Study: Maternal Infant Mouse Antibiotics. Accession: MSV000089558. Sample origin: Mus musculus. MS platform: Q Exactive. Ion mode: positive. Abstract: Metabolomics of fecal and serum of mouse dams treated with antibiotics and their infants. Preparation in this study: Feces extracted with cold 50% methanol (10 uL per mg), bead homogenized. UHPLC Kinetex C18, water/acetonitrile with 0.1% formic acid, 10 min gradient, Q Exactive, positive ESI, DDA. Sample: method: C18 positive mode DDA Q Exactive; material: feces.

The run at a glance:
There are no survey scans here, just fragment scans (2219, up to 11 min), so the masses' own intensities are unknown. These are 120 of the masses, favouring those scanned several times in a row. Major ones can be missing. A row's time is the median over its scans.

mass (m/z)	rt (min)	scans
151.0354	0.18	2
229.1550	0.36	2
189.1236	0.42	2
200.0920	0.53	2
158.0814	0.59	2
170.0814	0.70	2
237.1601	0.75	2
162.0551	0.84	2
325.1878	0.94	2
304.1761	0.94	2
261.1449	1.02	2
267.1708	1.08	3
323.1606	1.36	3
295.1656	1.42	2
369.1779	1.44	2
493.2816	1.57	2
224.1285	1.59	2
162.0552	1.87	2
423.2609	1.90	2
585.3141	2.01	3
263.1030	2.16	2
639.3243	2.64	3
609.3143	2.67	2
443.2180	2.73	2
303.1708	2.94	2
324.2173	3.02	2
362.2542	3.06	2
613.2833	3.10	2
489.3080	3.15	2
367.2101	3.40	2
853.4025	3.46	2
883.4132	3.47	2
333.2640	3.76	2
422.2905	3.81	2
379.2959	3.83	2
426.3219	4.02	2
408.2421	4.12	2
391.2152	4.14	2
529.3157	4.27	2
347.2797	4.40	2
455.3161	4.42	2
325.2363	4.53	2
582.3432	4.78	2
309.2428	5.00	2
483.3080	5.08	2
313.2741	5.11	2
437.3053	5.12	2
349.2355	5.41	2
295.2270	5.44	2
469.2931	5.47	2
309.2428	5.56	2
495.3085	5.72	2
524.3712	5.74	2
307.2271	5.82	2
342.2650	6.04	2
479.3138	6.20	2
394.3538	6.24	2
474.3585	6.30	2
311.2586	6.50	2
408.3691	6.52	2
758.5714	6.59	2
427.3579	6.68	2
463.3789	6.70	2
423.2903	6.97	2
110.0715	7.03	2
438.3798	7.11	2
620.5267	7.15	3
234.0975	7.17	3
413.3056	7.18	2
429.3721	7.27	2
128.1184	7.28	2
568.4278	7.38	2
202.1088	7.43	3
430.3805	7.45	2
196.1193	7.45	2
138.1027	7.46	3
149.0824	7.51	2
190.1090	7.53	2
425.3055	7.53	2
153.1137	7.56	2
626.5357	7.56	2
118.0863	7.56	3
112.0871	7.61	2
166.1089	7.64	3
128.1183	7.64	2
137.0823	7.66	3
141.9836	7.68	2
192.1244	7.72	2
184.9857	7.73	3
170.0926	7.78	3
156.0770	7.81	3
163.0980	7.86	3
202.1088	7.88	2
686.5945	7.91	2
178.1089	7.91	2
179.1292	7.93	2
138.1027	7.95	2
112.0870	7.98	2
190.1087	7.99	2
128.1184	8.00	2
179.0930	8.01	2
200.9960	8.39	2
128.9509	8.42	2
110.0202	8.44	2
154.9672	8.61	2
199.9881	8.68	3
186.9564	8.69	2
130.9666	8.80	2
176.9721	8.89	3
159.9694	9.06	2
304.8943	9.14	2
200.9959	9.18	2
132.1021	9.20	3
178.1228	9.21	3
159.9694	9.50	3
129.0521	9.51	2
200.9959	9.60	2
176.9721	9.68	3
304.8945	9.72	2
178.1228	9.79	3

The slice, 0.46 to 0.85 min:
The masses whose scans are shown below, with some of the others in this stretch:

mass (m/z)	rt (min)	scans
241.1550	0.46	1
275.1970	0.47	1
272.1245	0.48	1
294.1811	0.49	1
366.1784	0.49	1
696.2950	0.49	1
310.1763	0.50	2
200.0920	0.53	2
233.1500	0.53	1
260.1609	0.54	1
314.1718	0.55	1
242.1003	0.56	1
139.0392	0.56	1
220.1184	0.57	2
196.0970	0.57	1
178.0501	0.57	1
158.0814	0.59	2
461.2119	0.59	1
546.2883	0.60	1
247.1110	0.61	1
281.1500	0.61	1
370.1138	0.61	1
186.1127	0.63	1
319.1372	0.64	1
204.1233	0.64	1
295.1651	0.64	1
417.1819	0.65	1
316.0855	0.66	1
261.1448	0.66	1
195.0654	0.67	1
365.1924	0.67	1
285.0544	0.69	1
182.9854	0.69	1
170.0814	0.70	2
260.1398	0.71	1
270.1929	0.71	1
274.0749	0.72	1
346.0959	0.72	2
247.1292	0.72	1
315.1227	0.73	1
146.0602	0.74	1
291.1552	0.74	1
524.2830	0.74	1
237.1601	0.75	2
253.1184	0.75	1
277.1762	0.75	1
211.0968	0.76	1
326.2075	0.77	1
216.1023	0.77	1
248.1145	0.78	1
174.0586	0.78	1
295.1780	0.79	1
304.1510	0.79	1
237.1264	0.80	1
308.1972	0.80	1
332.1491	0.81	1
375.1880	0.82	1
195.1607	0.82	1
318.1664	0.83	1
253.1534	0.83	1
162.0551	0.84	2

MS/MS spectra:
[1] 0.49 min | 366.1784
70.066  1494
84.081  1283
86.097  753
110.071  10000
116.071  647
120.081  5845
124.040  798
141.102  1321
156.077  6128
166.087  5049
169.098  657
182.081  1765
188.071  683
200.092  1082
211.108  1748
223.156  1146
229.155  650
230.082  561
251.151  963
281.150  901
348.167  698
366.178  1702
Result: Formula candidates: C16H24N5O5+, score 0.62. Top candidate: [M+H]+ of C16H23N5O5. Under C16H24N5O5+: assigned ions: 348.167 C16H22N5O4+, 281.150 C14H21N2O4+, 251.151 C12H19N4O2+, 230.082 C13H12NO3+, 229.155 C11H21N2O3+, 223.156 C11H19N4O+, 211.108 C10H15N2O3+, 200.092 C9H14NO4+, 188.071 C11H10NO2+, 182.081 C9H12NO3+, 169.098 C8H13N2O2+, 166.087 C9H12NO2+, 156.077 C6H10N3O2+, 141.102 C7H13N2O+, 124.040 C6H6NO2+, 120.081 C8H10N+, 116.071 C5H10NO2+, 110.071 C5H8N3+, 86.097 C5H12N+, 84.081 C5H10N+, 70.066 C4H8N+.

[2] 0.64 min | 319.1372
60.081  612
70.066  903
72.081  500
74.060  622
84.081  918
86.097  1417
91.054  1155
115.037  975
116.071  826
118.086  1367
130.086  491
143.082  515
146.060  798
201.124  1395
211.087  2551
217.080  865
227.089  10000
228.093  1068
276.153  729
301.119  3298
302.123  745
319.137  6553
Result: Low-mass fragments fit 143.082 C6H11N2O2+, 118.086 C5H12NO2+, 116.071 C5H10NO2+, 91.054 C7H7+, 86.097 C5H12N+, 84.081 C5H10N+, 74.060 C3H8NO+, 70.066 C4H8N+, 60.081 C3H10N+.

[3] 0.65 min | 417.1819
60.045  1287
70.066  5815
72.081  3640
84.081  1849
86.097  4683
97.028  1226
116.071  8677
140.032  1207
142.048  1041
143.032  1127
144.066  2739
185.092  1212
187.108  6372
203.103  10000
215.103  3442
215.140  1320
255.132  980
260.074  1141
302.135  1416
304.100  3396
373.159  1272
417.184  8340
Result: Low-mass fragments fit 144.066 C6H10NO3+, 116.071 C5H10NO2+, 97.028 C5H5O2+, 86.097 C5H12N+, 84.081 C5H10N+, 72.081 C4H10N+, 70.066 C4H8N+, 60.045 C2H6NO+. Possible markers: 86.097 (leucine or isoleucine immonium), 84.081 (lysine or pipecolate immonium), 70.066 (proline immonium).

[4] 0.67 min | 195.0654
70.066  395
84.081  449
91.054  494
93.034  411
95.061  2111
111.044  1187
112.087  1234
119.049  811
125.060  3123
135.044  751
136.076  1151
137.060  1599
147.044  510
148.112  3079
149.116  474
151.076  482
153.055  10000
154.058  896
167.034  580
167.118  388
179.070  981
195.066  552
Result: Likely formula C10H10O4 ([M+H]+, ion C10H11O4+). Confidence 0.89.
Peak formulas, by exact mass: 91.054 C7H7+ | 93.034 C6H5O+ | 111.044 C6H7O2+ (C4H4O2 lost) | 119.049 C8H7O+ (C2H4O3 lost) | 125.060 C7H9O2+ (C3H2O2 lost) | 135.044 C8H7O2+ (C2H4O2 lost) | 137.060 C8H9O2+ (C2H2O2 lost) | 147.044 C9H7O2+ (CH4O2 lost) | 151.076 C9H11O2+ (CO2 lost) | 153.055 C8H9O3+ (C2H2O lost) | 167.034 C8H7O4+ (C2H4 lost) | 195.066 precursor

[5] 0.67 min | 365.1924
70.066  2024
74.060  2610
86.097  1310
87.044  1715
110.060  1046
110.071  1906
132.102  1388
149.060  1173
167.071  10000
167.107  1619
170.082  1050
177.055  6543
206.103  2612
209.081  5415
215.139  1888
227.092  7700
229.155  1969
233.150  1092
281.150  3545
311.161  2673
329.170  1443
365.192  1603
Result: Likely formula C15H28N2O8 ([M+H]+, ion C15H29N2O8+). A better scan would help confirm this. Confidence 0.76.
Peak formulas, by exact mass: 70.066 C4H8N+ | 74.060 C3H8NO+ | 86.097 C5H12N+ | 87.044 C4H7O2+ | 110.060 C6H8NO+ | 132.102 C6H14NO2+ | 149.060 C9H9O2+ | 167.071 C9H11O3+ | 167.107 C10H15O2+ | 170.082 C8H12NO3+ | 177.055 C10H9O3+ | 206.103 C8H16NO5+ | 215.139 C10H19N2O3+ | 229.155 C11H21N2O3+ | 233.150 C10H21N2O4+ | 281.150 C14H21N2O4+ | 311.161 C15H23N2O5+ (3 H2O lost) | 329.170 C15H25N2O6+ (2 H2O lost) | 365.192 precursor

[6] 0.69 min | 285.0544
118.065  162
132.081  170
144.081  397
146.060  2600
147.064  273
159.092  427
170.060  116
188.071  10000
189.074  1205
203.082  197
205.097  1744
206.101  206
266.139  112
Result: [M+H]+ of C11H12N2O5S, probably 3-(1H-indol-3-yl)-2-(sulfoamino)propanoic acid, O=C(O)C(Cc1c[nH]c2ccccc12)NS(=O)(=O)O. Confidence 0.71.
Peak formulas, by exact mass: 146.060 C9H8NO+ | 159.092 C10H11N2+ tryptophan immonium | 188.071 C11H10NO2+ (*C(Cc1c[nH]c2ccccc12)C(=O)O) | 205.097 C11H13N2O2+ (*NC(Cc1c[nH]c2ccccc12)C(=O)O)
Ranked candidates for C11H12N2O5S [M+H]+: 3-(1H-indol-3-yl)-2-(sulfoamino)propanoic acid, O=C(O)C(Cc1c[nH]c2ccccc12)NS(=O)(=O)O (71%) | something else (29%)

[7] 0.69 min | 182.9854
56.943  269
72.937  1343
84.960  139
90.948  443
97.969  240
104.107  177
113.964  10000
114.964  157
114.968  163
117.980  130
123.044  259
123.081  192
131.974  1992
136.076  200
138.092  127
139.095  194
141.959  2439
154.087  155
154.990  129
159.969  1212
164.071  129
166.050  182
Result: Likely inorganic or metal-containing ion. Confidence 0.80.

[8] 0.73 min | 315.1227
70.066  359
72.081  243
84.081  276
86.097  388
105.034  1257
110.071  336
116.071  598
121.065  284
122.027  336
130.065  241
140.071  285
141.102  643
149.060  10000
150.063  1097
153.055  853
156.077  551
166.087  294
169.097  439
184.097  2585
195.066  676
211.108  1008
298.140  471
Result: Tentatively Diethylene glycol dibenzoate, O=C(OCCOCCOC(=O)c1ccccc1)c1ccccc1 (C18H18O5, [M+H]+). A better scan would help confirm this. Confidence 0.56.
Peak formulas, by exact mass: 105.034 C7H5O+ | 149.060 C9H9O2+ | 153.055 C8H9O3+ | 195.066 C10H11O4+
Ranked candidates for C18H18O5 [M+H]+: Diethylene glycol dibenzoate, O=C(OCCOCCOC(=O)c1ccccc1)c1ccccc1 (56%) | something else (44%)

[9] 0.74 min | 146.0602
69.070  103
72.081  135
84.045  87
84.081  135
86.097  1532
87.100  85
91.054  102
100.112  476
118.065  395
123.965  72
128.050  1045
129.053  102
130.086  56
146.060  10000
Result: Ion formula C9H8NO+; adduct and structure open. May be an in-source fragment.

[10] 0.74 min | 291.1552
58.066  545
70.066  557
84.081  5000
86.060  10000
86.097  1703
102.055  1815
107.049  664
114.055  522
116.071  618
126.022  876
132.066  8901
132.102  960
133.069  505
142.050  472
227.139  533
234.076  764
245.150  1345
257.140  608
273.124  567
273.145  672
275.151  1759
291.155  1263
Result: Likely formula C12H22N2O6 ([M+H]+, ion C12H23N2O6+). Confidence 1.00. Likely class: Carboxylic acids and derivatives.
Peak formulas, by exact mass: 58.066 C3H8N+ | 70.066 C4H8N+ | 84.081 C5H10N+ | 86.060 C4H8NO+ | 86.097 C5H12N+ | 102.055 C4H8NO2+ | 107.049 C7H7O+ | 114.055 C5H8NO2+ | 116.071 C5H10NO2+ | 132.066 C5H10NO3+ | 132.102 C6H14NO2+ | 142.050 C6H8NO3+ | 227.139 C11H19N2O3+ (CH2O2 + H2O lost) | 245.150 C11H21N2O4+ (CH2O2 lost) | 273.145 C12H21N2O5+ (H2O lost) | 291.155 precursor

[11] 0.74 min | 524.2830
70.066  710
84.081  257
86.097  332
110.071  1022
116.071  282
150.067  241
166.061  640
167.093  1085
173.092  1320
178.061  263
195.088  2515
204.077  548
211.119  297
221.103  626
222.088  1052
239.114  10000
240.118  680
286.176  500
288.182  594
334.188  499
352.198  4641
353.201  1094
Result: Low-mass fragments fit 173.092 C7H13N2O3+, 167.093 C7H11N4O+, 110.071 C5H8N3+, 70.066 C4H8N+.

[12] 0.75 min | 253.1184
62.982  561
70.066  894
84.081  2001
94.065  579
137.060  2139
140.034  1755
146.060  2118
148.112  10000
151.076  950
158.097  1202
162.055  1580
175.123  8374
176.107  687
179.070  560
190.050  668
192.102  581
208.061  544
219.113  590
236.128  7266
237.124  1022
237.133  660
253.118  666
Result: Best ion formula, uncertain: C12H17N2O4+. Confidence 0.81.
Peak formulas, by exact mass: 70.066 C4H8N+ | 84.081 C5H10N+ | 94.065 C6H8N+ | 137.060 C8H9O2+ | 140.034 C6H6NO3+ | 146.060 C9H8NO+ | 148.112 C10H14N+ | 151.076 C9H11O2+ | 158.097 C11H12N+ (CH5NO4 lost) | 162.055 C9H8NO2+ (C3H9NO2 lost) | 175.123 C11H15N2+ (CH2O4 lost) | 176.107 C11H14NO+ (CH3NO3 lost) | 179.070 C10H11O3+ (C2H6N2O lost) | 190.050 C10H8NO3+ | 192.102 C11H14NO2+ (CH3NO2 lost) | 208.061 C10H10NO4+ (C2H7N lost) | 253.118 precursor

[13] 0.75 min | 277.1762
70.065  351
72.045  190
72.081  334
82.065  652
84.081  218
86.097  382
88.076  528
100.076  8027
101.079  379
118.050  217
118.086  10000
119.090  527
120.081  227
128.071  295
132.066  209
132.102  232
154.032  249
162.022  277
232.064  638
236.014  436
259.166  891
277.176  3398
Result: Likely formula C12H24N2O5 ([M+H]+, ion C12H25N2O5+). Confidence 0.98. Likely class: Carboxylic acids and derivatives.
Peak formulas, by exact mass: 82.065 C5H8N+ | 88.076 C4H10NO+ | 100.076 C5H10NO+ | 118.086 C5H12NO2+ | 259.166 C12H23N2O4+ (H2O lost) | 277.176 precursor

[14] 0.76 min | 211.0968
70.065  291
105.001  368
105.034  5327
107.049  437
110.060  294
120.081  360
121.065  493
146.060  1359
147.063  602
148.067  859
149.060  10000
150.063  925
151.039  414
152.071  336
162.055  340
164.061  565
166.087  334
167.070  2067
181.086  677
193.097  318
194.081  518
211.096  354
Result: Likely formula C11H14O4 ([M+H]+, ion C11H15O4+). Confidence 0.79.
Peak formulas, by exact mass: 105.034 C7H5O+ | 107.049 C7H7O+ | 121.065 C8H9O+ (C3H6O3 lost) | 149.060 C9H9O2+ (C2H6O2 lost) | 151.039 C8H7O3+ (C3H8O lost) | 167.070 C9H11O3+ (C2H4O lost) | 181.086 C10H13O3+ (CH2O lost) | 211.096 precursor
Ranked candidates for C11H14O4 [M+H]+: 2-(2-Hydroxyethoxy)ethyl benzoate, O=C(OCCOCCO)c1ccccc1 (22%) | something else (78%)

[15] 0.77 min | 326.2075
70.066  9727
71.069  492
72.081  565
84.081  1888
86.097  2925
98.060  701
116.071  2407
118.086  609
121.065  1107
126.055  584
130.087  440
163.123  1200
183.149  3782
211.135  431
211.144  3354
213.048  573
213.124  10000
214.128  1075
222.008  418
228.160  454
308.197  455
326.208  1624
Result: [M+H]+ of C16H27N3O4; a weak lead is Ile-Pro-Pro, CCC(C)C(N)C(=O)N1CCCC1C(=O)N1CCCC1C(=O)O or something close to it. Confidence 0.54. Likely class: Polypeptides.
Peak formulas, by exact mass: 70.066 C4H8N+ | 72.081 C4H10N+ | 84.081 C5H10N+ | 86.097 C5H12N+ | 98.060 C5H8NO+ | 116.071 C5H10NO2+ | 118.086 C5H12NO2+ | 121.065 C8H9O+ | 126.055 C6H8NO2+ | 130.087 C6H12NO2+ | 163.123 C10H15N2+ | 183.149 C10H19N2O+ | 211.144 C11H19N2O2+ | 213.124 C10H17N2O3+ | 228.160 C12H22NO3+ (C4H6N2O lost) | 308.197 C16H26N3O3+ (H2O lost) | 326.208 precursor

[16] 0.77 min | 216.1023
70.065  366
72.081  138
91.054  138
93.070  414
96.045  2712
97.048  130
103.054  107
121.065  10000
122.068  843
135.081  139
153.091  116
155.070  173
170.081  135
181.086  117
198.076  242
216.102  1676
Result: Likely formula C13H13NO2 ([M+H]+, ion C13H14NO2+). Confidence 0.79.
Peak formulas, by exact mass: 93.070 C7H9+ | 96.045 C5H6NO+ | 121.065 C8H9O+ (C5H5NO lost) | 216.102 precursor

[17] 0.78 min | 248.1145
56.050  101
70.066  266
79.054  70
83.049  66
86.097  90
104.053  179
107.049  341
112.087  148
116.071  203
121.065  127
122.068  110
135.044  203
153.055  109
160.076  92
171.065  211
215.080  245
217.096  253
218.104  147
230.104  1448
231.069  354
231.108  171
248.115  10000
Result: C11H14N5O2+ fits the precursor's mass; [M+H]+ of C11H13N5O2. Structure not assigned.
Peak formulas, by exact mass: 56.050 C3H6N+ | 70.066 C4H8N+ | 79.054 C6H7+ | 83.049 C5H7O+ | 107.049 C7H7O+ | 112.087 C5H10N3+ | 116.071 C5H10NO2+ | 121.065 C8H9O+ | 135.044 C8H7O2+ | 215.080 C10H9N5O+• | 217.096 C10H11N5O+• | 218.104 C10H12N5O+ (CH2O lost) | 230.104 C11H12N5O+ (H2O lost) | 248.115 precursor

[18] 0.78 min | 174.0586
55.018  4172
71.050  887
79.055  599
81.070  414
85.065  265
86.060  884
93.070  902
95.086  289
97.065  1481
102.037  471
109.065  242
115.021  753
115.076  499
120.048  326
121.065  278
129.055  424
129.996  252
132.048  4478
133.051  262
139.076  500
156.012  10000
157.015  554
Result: Best ion formula, uncertain: C7H12NO2S+. Confidence 0.54.
Peak formulas, by exact mass: 55.018 C3H3O+ | 71.050 C4H7O+ | 79.055 C6H7+ (CH5NO2S lost) | 81.070 C6H9+ (CH3NO2S lost) | 86.060 C4H8NO+ (C3H4OS lost) | 93.070 C7H9+ (H3NO2S lost) | 97.065 C6H9O+ (CH3NOS lost) | 102.037 C4H8NS+ (C3H4O2 lost) | 115.021 C5H7OS+ (C2H5NO lost) | 115.076 C6H11O2+ (CHNS lost) | 132.048 C5H10NOS+ (C2H2O lost)
Ranked candidates: 3-(2-acetamidoethylsulfanyl)propanoic acid, CC(=O)NCCSCCC(=O)O as [M+H-H2O]+ (28%) | S-(2-acetamidoethyl) prop-2-enethioate, C=CC(=O)SCCNC(C)=O as [M+H]+ (10%) | CC(=O)NCCSC(=O)C(C)O as [M+H-H2O]+ (in silico) (3%) | something else (59%)

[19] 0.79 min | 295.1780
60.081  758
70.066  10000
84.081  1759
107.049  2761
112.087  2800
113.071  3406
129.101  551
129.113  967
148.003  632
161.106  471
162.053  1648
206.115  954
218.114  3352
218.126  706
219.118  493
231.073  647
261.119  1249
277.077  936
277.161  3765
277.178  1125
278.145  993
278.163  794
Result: Low-mass fragments fit 113.071 C5H9N2O+, 112.087 C5H10N3+, 107.049 C7H7O+, 84.081 C5H10N+, 70.066 C4H8N+, 60.081 C3H10N+. Possible markers: 84.081 (lysine or pipecolate immonium), 70.066 (proline immonium).

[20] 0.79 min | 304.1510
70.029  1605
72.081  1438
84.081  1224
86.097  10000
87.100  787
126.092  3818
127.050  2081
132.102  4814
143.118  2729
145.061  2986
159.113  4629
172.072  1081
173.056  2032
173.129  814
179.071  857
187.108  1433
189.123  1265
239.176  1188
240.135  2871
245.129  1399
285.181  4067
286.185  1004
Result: Likely formula C12H21N3O6 ([M+H]+, ion C12H22N3O6+). A better scan would help confirm this. Confidence 0.93.
Peak formulas, by exact mass: 70.029 C3H4NO+ | 72.081 C4H10N+ | 84.081 C5H10N+ | 86.097 C5H12N+ | 126.092 C7H12NO+ | 127.050 C5H7N2O2+ | 132.102 C6H14NO2+ | 143.118 C7H15N2O+ | 145.061 C5H9N2O3+ | 159.113 C7H15N2O2+ | 172.072 C6H10N3O3+ | 173.056 C6H9N2O4+ | 173.129 C8H17N2O2+ | 179.071 C10H11O3+ | 187.108 C8H15N2O3+ | 189.123 C8H17N2O3+ | 240.135 C11H18N3O3+ (CH2O2 + H2O lost)

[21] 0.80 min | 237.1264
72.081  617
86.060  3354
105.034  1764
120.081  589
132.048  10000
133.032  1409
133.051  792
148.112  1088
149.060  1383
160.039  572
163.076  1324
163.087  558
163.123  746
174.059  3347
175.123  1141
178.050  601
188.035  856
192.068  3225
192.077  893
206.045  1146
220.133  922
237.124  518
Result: Mass differences fit C2H7N to 192.068. Low-mass fragments fit 86.060 C4H8NO+, 72.081 C4H10N+. Formula candidates: C9H21N2O3S+, score 0.11.

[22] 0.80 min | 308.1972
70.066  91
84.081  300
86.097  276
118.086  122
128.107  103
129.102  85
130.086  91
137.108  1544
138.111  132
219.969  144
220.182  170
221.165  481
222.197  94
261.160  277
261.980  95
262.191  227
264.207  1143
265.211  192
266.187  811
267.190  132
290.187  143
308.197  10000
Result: Ion formula C16H26N3O3+; adduct and structure open. A better scan would help confirm this. Confidence 0.96.
Peak formulas, by exact mass: 70.066 C4H8N+ | 84.081 C5H10N+ | 86.097 C5H12N+ | 118.086 C5H12NO2+ | 128.107 C7H14NO+ | 129.102 C6H13N2O+ | 130.086 C6H12NO2+ | 137.108 C8H13N2+ | 220.182 C13H22N3+ (C3H4O3 lost) | 221.165 C13H21N2O+ (C3H5NO2 lost) | 222.197 C13H24N3+ (C3H2O3 lost) | 261.160 C15H21N2O2+ (CH5NO lost) | 262.191 C15H24N3O+ (CH2O2 lost) | 264.207 C15H26N3O+ (CO2 lost) | 266.187 C14H24N3O2+ (C2H2O lost) | 290.187 C16H24N3O2+ (H2O lost) | 308.197 precursor

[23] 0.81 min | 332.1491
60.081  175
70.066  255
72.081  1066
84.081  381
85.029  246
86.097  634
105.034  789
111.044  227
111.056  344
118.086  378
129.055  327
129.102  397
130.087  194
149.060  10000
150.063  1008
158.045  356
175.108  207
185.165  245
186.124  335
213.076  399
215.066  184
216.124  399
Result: Comes out with scan 8, and together they fit one molecule, C18H18O5, as [M+H]+ there and [M+NH4]+ here. Likely Diethylene glycol dibenzoate, O=C(OCCOCCOC(=O)c1ccccc1)c1ccccc1 or a close isomer (C18H18O5, [M+NH4]+). Confidence 0.84. Likely class: Benzene and substituted derivatives.
Peak formulas, by exact mass: 105.034 C7H5O+ | 149.060 C9H9O2+
Ranked candidates for C18H18O5 [M+NH4]+: Diethylene glycol dibenzoate, O=C(OCCOCCOC(=O)c1ccccc1)c1ccccc1 (46%) | something else (54%)

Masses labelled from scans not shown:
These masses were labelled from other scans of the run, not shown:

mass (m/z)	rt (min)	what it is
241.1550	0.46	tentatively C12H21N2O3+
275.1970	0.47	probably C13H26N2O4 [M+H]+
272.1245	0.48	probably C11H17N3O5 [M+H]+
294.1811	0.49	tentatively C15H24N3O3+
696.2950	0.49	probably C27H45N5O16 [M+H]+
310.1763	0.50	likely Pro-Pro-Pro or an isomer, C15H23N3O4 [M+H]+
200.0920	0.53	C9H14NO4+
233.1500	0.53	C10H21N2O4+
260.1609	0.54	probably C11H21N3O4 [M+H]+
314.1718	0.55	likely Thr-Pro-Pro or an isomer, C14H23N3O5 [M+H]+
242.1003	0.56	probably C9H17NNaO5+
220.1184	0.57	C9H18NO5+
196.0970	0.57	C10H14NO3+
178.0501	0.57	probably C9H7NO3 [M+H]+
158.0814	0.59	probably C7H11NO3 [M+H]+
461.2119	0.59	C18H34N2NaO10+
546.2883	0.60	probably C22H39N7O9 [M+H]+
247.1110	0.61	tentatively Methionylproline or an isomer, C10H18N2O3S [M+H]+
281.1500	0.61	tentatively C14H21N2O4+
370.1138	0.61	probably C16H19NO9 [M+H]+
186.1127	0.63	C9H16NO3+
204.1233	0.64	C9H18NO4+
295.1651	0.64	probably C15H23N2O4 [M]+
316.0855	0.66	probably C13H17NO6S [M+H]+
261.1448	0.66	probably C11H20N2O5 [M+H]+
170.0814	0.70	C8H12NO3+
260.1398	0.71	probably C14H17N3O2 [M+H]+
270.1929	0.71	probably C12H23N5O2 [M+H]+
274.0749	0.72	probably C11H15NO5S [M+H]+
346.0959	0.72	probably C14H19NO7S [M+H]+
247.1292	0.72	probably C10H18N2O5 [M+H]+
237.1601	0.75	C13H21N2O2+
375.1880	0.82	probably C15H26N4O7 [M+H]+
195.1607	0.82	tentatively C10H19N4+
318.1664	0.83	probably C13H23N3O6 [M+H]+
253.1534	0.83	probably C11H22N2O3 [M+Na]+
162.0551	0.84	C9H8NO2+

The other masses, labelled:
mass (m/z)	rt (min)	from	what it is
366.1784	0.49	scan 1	not assigned
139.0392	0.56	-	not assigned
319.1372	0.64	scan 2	not assigned
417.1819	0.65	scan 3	not assigned
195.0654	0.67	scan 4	probably C10H10O4 [M+H]+
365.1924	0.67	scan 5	probably C15H28N2O8 [M+H]+
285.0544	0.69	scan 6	likely 3-(1H-indol-3-yl)-2-(sulfoamino)propanoic acid, C11H12N2O5S [M+H]+
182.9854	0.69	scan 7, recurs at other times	probably an inorganic or metal-containing ion (perhaps background, or a peak's tail)
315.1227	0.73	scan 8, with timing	probably [M+H]+ of the molecule that gives 332.1491 (likely Diethylene glycol dibenzoate or an isomer), usually a lab contaminant
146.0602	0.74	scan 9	probably C9H8NO+
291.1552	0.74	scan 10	probably C12H22N2O6 [M+H]+
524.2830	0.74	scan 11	not assigned
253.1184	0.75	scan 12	tentatively C12H17N2O4+
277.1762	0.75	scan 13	probably C12H24N2O5 [M+H]+
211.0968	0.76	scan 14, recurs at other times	probably C11H14O4 [M+H]+ (perhaps background, or a peak's tail)
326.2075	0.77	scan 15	tentatively Ile-Pro-Pro or an isomer, C16H27N3O4 [M+H]+
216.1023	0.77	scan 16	probably C13H13NO2 [M+H]+
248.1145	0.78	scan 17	probably C11H13N5O2 [M+H]+
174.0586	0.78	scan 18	tentatively C7H12NO2S+
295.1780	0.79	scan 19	not assigned
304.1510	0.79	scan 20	probably C12H21N3O6 [M+H]+
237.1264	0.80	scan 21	not assigned
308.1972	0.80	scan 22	probably C16H26N3O3+
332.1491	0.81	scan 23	likely Diethylene glycol dibenzoate or an isomer, C18H18O5 [M+NH4]+, usually a lab contaminant

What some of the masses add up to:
- At 0.81 min, 2 masses probably come from one molecule, likely Diethylene glycol dibenzoate or an isomer (C18H18O5), usually a lab contaminant: 332.1491 [M+NH4]+ and 315.1227 [M+H]+.